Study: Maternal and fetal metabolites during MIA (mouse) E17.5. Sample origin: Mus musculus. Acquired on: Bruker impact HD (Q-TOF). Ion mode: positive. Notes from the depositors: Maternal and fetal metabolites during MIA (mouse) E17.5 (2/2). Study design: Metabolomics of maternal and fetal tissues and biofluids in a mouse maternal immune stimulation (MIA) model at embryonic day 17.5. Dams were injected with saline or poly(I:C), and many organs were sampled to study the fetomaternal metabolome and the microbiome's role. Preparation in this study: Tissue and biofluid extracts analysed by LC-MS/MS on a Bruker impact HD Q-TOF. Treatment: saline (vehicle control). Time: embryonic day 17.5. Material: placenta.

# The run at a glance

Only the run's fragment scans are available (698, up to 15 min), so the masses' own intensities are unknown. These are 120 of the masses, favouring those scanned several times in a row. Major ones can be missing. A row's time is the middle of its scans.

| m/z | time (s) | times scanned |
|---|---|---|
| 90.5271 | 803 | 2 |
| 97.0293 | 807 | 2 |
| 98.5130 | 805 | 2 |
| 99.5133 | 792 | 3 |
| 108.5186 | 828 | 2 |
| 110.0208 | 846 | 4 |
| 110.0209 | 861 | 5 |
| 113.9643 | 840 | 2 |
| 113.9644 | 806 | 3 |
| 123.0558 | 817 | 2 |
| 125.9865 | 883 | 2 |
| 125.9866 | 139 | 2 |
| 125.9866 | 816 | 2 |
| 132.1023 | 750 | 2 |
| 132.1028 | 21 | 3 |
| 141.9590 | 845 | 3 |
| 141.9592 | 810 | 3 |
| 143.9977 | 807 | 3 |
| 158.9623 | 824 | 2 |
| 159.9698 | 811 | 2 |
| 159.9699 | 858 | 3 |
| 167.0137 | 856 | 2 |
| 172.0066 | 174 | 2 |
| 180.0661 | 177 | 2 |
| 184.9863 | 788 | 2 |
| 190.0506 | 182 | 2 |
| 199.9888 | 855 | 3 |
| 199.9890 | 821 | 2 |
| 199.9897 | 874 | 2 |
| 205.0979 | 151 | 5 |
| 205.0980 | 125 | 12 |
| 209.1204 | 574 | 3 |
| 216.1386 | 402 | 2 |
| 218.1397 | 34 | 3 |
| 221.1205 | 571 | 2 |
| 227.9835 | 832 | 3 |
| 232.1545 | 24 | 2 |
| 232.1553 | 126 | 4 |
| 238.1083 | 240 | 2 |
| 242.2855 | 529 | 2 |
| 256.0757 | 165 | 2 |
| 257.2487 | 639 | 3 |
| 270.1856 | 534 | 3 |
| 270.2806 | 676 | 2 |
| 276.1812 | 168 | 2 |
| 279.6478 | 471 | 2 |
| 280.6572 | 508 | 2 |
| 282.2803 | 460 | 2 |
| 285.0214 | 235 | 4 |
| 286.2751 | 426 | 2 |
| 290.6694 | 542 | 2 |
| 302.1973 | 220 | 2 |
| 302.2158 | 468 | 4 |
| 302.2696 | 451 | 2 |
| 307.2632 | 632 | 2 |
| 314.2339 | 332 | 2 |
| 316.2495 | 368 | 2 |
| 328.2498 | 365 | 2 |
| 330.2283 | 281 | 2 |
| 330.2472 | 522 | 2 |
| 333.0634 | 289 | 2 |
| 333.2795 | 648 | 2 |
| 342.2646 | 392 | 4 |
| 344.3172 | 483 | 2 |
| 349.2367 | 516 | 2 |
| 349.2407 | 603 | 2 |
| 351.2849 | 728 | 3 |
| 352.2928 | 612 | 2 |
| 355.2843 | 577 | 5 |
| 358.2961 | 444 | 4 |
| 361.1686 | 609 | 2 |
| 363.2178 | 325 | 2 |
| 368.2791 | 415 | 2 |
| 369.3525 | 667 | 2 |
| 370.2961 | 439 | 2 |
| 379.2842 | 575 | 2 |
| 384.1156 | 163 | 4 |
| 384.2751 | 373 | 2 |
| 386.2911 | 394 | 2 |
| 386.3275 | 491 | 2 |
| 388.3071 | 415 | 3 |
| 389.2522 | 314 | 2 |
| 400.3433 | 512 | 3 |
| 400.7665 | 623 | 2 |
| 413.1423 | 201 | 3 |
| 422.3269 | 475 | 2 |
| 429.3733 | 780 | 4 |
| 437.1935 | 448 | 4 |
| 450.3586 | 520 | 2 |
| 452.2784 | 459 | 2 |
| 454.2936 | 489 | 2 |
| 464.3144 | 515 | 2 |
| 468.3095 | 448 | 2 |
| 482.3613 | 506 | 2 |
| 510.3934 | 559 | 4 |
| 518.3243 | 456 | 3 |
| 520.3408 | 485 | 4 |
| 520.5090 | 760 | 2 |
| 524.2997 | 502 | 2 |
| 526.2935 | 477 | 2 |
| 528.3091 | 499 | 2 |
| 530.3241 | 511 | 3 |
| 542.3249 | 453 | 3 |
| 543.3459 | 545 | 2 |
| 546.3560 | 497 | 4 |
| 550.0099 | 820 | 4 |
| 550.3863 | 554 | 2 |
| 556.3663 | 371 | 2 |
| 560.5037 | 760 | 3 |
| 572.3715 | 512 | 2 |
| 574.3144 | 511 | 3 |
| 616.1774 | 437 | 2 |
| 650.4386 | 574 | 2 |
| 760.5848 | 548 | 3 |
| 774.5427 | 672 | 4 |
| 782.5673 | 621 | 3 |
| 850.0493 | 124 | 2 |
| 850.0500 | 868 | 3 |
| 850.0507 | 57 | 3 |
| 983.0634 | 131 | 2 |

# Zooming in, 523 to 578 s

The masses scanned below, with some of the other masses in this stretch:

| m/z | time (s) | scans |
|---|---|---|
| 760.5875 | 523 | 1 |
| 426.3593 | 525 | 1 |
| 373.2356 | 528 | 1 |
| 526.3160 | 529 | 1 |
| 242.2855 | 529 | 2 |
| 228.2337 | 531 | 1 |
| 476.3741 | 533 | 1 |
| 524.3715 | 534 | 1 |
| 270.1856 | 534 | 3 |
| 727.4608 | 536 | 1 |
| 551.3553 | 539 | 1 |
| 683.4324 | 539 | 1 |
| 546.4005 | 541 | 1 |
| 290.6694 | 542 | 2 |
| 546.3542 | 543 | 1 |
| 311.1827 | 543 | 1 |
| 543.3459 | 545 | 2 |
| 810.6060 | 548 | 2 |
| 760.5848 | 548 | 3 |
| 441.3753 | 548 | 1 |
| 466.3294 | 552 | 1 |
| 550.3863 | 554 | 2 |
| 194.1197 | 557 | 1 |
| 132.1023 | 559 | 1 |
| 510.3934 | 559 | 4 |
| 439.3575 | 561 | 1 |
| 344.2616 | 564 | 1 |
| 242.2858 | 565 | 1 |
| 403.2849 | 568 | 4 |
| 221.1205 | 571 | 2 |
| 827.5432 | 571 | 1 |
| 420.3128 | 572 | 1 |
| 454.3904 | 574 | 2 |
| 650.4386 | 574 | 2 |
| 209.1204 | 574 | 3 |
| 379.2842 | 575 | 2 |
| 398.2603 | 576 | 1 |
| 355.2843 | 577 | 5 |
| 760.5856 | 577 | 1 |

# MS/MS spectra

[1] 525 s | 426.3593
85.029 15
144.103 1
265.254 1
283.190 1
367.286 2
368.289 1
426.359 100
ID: CAR 18:1, C25H47NO4, [M+H]+; acylcarnitine by its class-specific fragments.
Fragment ions: 426.359 precursor | 367.286 C22H39O4+ (loss of C3H9N) | 283.190 C16H27O4+ (loss of C9H21N) | 265.254 C18H33O+ (loss of C7H15NO3) | 144.103 C7H14NO2+ | 85.029 C4H5O2+

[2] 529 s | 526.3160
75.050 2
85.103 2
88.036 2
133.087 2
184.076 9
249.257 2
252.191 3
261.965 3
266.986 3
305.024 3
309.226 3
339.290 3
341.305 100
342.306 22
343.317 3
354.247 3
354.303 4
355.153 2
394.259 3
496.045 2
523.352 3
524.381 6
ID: Composition C24H49NO9P+; not identified further.
Fragment ions: 354.303 C21H40NO3+ (loss of C3H9O6P) | 341.305 C21H41O3+ (loss of C3H8NO6P) | 184.076 C12H10NO+

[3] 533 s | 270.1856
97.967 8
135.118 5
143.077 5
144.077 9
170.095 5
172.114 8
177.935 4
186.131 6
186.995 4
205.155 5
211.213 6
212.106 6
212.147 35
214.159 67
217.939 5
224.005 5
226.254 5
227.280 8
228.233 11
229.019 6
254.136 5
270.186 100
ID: C18H24NO+; most likely C18H23NO as [M+H]+. No structure assigned.

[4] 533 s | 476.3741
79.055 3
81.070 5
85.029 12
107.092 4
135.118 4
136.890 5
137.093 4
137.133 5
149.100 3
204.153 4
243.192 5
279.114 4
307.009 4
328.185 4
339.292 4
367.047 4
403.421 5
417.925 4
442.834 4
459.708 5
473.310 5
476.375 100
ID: Ion formula probably C29H50NO4+.

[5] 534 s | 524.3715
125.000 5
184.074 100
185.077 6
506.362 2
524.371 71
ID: Composition C26H55NO7P+; not identified further.
Fragment ions: 524.371 precursor | 184.074 C5H15NO4P+ | 125.000 C2H6O4P+

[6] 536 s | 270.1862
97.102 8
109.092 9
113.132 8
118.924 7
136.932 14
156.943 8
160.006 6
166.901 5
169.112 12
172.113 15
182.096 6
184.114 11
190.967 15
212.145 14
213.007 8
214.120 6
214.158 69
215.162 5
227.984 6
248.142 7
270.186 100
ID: Composition C18H24NO+; not identified further. A better scan would help confirm this.

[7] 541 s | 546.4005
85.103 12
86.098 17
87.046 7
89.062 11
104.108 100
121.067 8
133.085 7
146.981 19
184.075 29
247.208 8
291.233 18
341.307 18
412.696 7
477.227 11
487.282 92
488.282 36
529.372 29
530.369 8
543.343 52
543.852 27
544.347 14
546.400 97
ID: Ion formula probably C29H56NO8+. A better scan would help confirm this.

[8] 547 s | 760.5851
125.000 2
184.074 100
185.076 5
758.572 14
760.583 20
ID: PC 34:1, C42H82NO8P, [M+H]+; phosphatidylcholine by its class-specific fragments.
Fragment ions: 760.583 precursor | 184.074 C5H15NO4P+

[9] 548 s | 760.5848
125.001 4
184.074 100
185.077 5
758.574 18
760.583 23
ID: [M+H]+ of PC 34:1, C42H82NO8P (rule-based lipid annotation).
Fragment ions: 760.583 precursor | 184.074 C5H15NO4P+

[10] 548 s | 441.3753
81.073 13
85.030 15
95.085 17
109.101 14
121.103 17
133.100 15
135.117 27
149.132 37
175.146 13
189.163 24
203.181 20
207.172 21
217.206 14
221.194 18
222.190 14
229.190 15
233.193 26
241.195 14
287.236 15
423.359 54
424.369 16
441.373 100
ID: Ion formula probably C30H49O2+.

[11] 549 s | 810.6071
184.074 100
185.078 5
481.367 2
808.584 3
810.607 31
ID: C46H85NO8P+; most likely C46H84NO8P as [M+H]+. No structure assigned.
Fragment ions: 810.607 precursor | 184.074 C5H15NO4P+

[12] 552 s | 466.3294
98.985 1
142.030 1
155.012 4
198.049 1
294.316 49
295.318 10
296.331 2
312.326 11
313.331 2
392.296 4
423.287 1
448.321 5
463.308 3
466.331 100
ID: C23H49NO6P+; most likely C23H48NO6P as [M+H]+. No structure assigned.
Structure candidates for C23H48NO6P [M+H]+, most likely first: CCCCCCCCC=CCCCCCCCCNCCOP(=O)(O)OCC(O)CO (in silico), p=9% | not listed, p=91%
Fragment ions: 466.331 precursor | 448.321 C23H47NO5P+ (loss of H2O) | 312.326 C20H42NO+ (loss of C3H7O5P) | 296.331 C20H42N+ (loss of C3H7O6P) | 294.316 C20H40N+ (loss of C3H9O6P) | 155.012 C3H8O5P+

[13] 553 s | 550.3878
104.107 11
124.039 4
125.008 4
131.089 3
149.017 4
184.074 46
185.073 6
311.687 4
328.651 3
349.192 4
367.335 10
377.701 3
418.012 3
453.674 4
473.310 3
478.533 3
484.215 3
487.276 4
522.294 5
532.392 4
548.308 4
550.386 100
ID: [M+H]+ of LPC 20:1, C28H56NO7P (rule-based lipid annotation).
Fragment ions: 550.386 precursor | 184.074 C5H15NO4P+ | 124.039 C6H6NO2+ | 104.107 C5H14NO+

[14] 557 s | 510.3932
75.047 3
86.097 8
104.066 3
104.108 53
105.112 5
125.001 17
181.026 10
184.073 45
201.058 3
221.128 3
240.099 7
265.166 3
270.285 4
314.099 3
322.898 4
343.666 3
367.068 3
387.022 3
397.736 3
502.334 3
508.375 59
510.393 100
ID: Composition C26H57NO6P+; not identified further. A better scan would help confirm this.

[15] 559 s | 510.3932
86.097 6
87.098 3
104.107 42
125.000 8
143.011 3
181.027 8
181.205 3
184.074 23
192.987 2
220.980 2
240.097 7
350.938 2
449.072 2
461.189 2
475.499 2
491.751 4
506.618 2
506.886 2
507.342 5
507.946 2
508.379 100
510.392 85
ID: Composition C26H57NO6P+; not identified further.

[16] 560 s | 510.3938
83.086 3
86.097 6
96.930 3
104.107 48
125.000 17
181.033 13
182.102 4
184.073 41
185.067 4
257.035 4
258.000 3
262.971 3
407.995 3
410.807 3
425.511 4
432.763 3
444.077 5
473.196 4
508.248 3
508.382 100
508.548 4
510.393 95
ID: Composition C26H57NO6P+; not identified further. A better scan would help confirm this.

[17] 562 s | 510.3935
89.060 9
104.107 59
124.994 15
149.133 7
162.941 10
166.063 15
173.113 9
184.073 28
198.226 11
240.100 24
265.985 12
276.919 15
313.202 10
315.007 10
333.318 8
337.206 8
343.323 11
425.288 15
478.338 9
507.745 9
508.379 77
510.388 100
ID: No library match. Formula candidates: C26H57NO6P+ 0.32. Low-mass fragments fit 149.133 C11H17+, 104.107 C5H14NO+, 89.060 C4H9O2+.

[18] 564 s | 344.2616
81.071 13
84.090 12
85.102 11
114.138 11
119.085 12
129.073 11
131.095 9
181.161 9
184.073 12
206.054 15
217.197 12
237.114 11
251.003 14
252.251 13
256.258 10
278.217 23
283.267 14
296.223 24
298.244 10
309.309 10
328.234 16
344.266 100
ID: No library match. No formula scored well. Low-mass fragments fit 85.102 C6H13+.

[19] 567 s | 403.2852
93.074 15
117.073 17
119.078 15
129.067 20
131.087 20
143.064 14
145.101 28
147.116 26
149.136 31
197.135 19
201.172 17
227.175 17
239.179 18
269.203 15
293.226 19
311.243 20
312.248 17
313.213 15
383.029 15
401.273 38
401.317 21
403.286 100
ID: Ion formula probably C25H39O4+. Much of the strong signal is not assigned to this ion.

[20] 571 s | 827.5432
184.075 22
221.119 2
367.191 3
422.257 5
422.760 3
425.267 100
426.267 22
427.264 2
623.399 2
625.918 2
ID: Composition C50H76NaO8+; not identified further.
Fragment ions: 425.267 C25H38NaO4+

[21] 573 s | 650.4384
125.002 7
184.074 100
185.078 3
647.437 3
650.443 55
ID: Composition C33H65NO9P+; not identified further.
Fragment ions: 650.443 precursor | 184.074 C5H15NO4P+

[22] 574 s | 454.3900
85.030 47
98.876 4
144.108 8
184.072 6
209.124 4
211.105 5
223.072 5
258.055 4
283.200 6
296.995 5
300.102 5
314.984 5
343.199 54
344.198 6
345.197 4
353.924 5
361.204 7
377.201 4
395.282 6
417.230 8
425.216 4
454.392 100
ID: Composition C27H52NO4+; not identified further. A better scan would help confirm this. Much of the strong signal is not assigned to this ion.

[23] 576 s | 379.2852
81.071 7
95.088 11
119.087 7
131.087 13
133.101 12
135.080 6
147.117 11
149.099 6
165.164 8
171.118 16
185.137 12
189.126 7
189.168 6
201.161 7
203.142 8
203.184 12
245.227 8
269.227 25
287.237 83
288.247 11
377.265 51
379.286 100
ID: C23H39O4+; most likely C23H38O4 as [M+H]+. No structure assigned.
Fragment ions: 379.286 precursor | 287.237 C20H31O+ (loss of C3H8O3) | 269.227 C20H29+ | 245.227 C18H29+ (loss of C5H10O4) | 171.118 C13H15+ | 165.164 C12H21+ | 147.117 C11H15+ | 135.080 C9H11O+ | 133.101 C10H13+ | 119.087 C9H11+ | 81.071 C6H9+

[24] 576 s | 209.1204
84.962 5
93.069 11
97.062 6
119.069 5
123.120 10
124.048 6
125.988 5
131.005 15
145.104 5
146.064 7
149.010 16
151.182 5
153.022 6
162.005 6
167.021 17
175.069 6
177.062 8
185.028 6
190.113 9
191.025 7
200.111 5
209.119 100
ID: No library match. No formula scored well. Losses from the precursor: CH2O2 + H2O to 145.104, C3H2O3 to 123.120.

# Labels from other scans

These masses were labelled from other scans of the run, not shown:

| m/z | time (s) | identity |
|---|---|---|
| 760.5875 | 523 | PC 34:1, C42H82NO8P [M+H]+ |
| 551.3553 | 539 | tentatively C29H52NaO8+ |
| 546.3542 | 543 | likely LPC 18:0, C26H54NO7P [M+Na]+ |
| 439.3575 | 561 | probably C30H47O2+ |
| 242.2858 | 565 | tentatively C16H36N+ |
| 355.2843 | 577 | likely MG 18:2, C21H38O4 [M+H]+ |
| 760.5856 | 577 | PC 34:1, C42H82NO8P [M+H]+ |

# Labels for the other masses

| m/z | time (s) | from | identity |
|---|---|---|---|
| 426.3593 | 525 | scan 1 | CAR 18:1, C25H47NO4 [M+H]+ |
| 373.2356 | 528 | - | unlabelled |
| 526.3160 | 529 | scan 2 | C24H49NO9P+ |
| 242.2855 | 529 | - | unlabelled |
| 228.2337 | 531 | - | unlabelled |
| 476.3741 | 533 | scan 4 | tentatively C29H50NO4+ |
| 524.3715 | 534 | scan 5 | C26H55NO7P+ |
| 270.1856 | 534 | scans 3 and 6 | probably C18H23NO [M+H]+ |
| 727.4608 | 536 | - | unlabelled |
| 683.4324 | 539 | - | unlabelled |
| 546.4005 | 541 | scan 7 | tentatively C29H56NO8+ |
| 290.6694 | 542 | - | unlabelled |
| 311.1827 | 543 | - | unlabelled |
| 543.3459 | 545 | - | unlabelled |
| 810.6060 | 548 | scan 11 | probably C46H84NO8P [M+H]+ |
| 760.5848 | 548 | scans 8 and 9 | PC 34:1, C42H82NO8P [M+H]+ |
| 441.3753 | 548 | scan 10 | tentatively C30H49O2+ |
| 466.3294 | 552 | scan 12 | probably C23H48NO6P [M+H]+ |
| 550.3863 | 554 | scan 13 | LPC 20:1, C28H56NO7P [M+H]+ |
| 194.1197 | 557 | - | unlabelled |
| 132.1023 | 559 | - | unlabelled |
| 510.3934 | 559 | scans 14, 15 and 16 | probably C26H57NO6P+ |
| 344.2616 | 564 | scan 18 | unlabelled |
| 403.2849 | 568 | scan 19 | tentatively C25H39O4+ (the spectrum may be mixed) |
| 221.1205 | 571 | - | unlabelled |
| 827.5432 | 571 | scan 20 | C50H76NaO8+ |
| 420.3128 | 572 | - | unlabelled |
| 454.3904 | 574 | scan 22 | probably C27H52NO4+ (the spectrum may be mixed) |
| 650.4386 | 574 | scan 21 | C33H65NO9P+ |
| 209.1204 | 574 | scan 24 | unlabelled |
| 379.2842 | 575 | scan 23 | probably C23H38O4 [M+H]+ |
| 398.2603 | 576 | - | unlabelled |